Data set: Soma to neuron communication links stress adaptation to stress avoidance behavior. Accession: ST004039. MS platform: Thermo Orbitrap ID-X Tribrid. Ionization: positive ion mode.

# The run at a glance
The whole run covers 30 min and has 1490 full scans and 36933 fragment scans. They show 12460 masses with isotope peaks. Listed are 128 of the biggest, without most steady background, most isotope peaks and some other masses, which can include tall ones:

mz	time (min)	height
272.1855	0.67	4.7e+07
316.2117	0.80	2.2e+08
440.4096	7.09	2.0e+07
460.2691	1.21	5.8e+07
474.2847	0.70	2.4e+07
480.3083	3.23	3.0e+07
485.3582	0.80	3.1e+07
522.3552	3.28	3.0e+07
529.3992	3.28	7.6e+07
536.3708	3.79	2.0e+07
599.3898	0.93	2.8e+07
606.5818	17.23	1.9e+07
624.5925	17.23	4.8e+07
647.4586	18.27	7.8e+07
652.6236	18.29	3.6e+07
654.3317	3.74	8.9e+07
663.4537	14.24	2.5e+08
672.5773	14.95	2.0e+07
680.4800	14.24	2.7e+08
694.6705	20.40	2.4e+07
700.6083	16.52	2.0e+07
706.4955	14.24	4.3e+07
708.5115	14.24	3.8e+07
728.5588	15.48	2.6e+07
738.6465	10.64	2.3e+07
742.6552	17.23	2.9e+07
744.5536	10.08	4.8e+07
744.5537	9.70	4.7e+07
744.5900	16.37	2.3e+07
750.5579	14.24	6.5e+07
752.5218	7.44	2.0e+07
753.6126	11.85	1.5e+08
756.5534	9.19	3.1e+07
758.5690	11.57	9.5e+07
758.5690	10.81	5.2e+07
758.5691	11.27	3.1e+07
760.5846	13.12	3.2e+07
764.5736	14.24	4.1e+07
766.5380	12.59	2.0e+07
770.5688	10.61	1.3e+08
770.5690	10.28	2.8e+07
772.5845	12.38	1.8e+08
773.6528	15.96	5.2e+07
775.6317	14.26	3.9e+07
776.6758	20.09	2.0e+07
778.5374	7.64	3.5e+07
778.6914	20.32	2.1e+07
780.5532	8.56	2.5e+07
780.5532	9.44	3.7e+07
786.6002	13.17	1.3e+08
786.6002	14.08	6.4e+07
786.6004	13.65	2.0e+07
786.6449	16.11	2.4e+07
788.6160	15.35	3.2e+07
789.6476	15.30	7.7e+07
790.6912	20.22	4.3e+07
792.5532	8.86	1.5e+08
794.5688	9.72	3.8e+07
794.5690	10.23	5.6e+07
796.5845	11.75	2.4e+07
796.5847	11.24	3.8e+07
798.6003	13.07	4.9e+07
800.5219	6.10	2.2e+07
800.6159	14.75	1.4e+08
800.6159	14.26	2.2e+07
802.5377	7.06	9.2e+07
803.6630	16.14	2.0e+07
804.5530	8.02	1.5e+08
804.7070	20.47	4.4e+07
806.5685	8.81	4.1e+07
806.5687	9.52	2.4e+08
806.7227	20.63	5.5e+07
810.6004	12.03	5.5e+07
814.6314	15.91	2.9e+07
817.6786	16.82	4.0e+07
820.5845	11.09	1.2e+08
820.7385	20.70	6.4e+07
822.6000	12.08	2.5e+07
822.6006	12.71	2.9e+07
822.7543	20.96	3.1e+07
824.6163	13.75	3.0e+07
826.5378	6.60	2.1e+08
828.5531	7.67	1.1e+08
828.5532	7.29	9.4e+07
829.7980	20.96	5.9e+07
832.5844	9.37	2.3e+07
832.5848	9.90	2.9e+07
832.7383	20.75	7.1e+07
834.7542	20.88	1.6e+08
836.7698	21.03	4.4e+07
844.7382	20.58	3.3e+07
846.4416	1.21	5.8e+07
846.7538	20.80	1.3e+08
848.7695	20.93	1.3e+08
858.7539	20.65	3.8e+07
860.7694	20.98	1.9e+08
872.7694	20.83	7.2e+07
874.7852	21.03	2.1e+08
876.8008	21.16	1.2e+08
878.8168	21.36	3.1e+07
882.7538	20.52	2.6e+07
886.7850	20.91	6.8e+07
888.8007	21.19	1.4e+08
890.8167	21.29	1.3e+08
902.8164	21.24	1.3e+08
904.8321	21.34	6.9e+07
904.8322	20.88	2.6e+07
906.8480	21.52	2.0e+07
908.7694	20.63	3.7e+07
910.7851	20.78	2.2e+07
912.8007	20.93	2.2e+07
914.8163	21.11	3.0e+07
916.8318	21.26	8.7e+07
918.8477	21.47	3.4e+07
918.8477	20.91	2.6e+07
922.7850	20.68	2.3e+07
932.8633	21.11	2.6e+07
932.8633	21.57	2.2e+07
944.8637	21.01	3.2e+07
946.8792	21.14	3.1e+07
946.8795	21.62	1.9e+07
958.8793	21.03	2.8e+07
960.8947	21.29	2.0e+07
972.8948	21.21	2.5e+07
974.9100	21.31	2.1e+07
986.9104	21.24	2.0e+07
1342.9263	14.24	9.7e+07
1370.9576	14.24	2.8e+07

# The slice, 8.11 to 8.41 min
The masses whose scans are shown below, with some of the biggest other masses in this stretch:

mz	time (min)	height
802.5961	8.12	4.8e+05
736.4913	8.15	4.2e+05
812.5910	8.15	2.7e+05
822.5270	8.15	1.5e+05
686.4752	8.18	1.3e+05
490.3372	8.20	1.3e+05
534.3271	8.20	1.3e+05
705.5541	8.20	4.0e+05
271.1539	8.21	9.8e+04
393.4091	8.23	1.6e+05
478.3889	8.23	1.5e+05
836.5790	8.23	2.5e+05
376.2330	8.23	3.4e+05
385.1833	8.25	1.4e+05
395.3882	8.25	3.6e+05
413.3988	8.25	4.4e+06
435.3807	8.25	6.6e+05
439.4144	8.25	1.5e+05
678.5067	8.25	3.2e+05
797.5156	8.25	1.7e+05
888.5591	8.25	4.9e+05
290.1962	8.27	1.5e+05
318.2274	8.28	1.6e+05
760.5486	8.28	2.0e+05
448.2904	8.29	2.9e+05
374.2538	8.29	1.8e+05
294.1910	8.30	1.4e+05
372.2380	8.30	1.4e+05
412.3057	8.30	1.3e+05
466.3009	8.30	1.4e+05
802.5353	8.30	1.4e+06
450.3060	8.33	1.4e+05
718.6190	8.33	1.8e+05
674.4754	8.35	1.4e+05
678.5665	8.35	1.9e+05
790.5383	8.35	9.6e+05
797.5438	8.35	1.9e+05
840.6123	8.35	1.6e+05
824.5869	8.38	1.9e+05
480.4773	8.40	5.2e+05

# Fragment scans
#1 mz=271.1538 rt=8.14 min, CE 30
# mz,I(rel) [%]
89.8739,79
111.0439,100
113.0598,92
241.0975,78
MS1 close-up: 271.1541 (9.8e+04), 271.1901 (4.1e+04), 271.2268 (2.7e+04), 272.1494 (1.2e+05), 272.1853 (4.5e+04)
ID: Composition C14H23O5+; not identified further. Another ion of the same compound would help confirm this.

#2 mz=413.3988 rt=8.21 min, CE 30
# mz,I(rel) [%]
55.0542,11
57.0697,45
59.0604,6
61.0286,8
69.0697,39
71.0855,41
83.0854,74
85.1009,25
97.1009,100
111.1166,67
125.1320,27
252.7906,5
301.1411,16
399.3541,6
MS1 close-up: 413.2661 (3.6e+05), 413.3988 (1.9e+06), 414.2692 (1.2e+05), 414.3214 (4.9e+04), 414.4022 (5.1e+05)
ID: Likely formula C26H52O3 ([M+H]+, ion C26H53O3+).

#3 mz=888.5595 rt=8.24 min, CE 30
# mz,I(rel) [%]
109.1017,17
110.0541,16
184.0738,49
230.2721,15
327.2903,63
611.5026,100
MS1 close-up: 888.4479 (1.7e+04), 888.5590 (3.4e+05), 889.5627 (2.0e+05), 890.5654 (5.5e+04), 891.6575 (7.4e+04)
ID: Assigned product ions: 611.5026 C40H67O4+, 109.1017 C8H13+. Level 3: PI 37:5 | C46H79O13P | [M+NH4]+.

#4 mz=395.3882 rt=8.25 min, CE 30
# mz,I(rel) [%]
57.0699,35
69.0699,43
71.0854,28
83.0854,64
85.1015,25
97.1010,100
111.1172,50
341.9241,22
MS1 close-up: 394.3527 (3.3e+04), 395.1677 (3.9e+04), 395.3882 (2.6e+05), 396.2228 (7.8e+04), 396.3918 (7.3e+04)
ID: Appears at about the same time as scan 2, and together they fit one molecule, C26H52O3, as [M+H]+ there and [M+H-H2O]+ here. The ion is then C26H51O2+.

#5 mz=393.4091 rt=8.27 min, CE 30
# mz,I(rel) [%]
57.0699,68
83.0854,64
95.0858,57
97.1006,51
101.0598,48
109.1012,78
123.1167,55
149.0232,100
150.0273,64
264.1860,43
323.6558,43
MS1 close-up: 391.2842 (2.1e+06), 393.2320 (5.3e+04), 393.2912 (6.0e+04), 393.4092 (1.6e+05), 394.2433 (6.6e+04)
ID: Tentative composition C27H53O+. This scan alone may not settle the call. The spectrum may be mixed.

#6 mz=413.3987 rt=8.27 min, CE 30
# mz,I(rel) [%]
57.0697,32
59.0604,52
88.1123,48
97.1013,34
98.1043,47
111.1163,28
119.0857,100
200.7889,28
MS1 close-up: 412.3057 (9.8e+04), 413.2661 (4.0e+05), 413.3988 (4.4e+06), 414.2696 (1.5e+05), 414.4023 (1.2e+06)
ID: Likely formula C26H52O3 ([M+H]+, ion C26H53O3+). This scan alone may not settle the call.

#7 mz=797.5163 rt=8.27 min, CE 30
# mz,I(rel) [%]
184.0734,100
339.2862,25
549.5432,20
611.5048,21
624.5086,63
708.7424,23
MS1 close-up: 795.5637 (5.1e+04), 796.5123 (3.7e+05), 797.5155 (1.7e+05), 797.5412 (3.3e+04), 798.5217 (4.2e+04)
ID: Tentative composition C43H75NO10P+. What was isolated is the M+1 isotope of that ion.

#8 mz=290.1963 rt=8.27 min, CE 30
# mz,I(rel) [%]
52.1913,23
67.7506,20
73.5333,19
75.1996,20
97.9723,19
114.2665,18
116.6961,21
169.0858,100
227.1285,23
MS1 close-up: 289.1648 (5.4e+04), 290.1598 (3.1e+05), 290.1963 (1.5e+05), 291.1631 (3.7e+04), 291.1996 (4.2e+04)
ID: Tentative composition C14H28NO5+. This scan alone may not settle the call. Much of the strong signal is not assigned to this ion. The spectrum may be mixed.

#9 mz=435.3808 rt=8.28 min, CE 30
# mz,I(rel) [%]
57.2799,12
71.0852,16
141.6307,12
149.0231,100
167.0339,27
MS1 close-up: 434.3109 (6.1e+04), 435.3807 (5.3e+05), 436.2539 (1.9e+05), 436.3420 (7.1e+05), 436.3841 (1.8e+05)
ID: Elutes with scan 2, and together they fit one molecule, C26H52O3, as [M+H]+ there and [M+Na]+ here. So this ion is probably C26H52NaO3+.

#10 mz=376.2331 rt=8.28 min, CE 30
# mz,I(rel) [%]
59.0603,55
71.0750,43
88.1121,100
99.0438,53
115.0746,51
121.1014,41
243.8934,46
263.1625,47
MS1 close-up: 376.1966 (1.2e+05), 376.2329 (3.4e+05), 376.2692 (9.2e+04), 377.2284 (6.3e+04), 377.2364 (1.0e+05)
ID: Tentative composition C18H34NO7+. This scan alone may not settle the call.

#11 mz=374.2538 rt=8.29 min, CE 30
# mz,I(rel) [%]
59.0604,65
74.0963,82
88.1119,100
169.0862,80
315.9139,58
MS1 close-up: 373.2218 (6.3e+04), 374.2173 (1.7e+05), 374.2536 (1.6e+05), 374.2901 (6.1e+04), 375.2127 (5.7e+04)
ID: Tentative composition C19H36NO6+. This scan alone may not settle the call. The spectrum may be mixed.

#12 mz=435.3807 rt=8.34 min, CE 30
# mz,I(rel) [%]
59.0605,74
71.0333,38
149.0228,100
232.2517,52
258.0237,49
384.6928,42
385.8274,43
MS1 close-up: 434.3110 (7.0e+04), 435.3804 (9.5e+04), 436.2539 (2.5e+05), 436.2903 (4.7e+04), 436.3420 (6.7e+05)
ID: Elutes with scan 2, and together they fit one molecule, C26H52O3, as [M+H]+ there and [M+Na]+ here. The ion is then C26H52NaO3+.

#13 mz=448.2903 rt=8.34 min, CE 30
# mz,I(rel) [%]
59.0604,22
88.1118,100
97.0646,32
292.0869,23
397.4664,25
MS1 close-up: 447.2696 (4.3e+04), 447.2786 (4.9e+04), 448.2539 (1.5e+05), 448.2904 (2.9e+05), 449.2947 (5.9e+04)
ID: By mass alone: 97.0646 C6H9O+, 88.1118 C5H14N+, 59.0604 C2H7N2+. No formula scored well. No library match.

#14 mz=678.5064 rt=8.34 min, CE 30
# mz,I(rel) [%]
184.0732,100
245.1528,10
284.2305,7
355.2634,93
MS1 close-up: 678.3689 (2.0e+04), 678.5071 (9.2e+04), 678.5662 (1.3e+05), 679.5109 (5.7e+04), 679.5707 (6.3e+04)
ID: A weak lead: PC 28:0, C36H72NO8P, [M+H]+. The spectrum may be mixed.

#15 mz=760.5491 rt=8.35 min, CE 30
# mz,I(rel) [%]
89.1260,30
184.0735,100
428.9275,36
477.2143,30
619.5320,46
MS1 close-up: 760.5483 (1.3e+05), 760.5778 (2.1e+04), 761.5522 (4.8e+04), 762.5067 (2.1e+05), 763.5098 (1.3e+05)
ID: Tentative composition C41H79NO9P+.

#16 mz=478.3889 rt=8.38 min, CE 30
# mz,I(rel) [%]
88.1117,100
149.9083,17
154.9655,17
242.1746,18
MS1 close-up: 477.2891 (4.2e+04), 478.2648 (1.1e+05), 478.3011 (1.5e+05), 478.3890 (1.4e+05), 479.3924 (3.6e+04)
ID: Tentative composition C29H52NO4+. Likely class: Steroids and steroid derivatives. The spectrum may be mixed.

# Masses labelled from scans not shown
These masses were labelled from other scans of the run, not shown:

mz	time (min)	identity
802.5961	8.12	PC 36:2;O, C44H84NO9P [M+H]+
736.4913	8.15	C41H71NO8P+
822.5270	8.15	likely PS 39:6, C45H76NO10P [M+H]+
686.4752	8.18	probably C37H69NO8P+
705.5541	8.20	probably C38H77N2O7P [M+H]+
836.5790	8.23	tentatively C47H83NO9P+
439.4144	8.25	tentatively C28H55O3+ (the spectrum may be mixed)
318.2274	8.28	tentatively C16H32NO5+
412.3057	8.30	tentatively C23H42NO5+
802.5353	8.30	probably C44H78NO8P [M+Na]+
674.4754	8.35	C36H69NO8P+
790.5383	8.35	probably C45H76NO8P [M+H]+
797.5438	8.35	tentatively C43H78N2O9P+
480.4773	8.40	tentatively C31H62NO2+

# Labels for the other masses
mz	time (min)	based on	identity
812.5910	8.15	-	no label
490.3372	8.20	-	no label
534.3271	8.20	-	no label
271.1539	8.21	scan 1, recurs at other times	probably C14H23O5+ (perhaps background, or a peak's tail)
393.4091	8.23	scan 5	tentatively C27H53O+ (the spectrum may be mixed)
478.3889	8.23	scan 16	tentatively C29H52NO4+ (the spectrum may be mixed)
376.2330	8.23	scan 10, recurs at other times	tentatively C18H34NO7+ (perhaps background, or a peak's tail)
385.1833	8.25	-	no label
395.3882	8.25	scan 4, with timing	probably [M+H-H2O]+ of the molecule that gives 413.3988 (C26H52O3)
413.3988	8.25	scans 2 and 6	probably C26H52O3 [M+H]+
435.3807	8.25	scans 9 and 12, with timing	probably [M+Na]+ of the molecule that gives 413.3988 (C26H52O3)
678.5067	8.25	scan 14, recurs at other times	tentatively PC 28:0, C36H72NO8P [M+H]+ (the spectrum may be mixed) (perhaps background, or a peak's tail)
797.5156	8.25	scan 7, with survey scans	probably an isotope peak of 796.5119
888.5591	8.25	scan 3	PI 37:5, C46H79O13P [M+NH4]+
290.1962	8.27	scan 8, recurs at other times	tentatively C14H28NO5+ (the spectrum may be mixed) (perhaps background, or a peak's tail)
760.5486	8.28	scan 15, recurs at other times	tentatively C41H79NO9P+ (perhaps background, or a peak's tail)
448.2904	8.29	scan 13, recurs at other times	no label (perhaps background, or a peak's tail)
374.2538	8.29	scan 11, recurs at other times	tentatively C19H36NO6+ (the spectrum may be mixed) (perhaps background, or a peak's tail)
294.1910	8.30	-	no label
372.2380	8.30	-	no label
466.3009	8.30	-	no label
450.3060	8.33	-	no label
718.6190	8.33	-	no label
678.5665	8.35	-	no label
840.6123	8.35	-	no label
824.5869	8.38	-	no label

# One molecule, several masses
- At 8.25 min, 3 masses probably come from one molecule, C26H52O3: 413.3988 [M+H]+, 435.3807 [M+Na]+ and 395.3882 [M+H-H2O]+.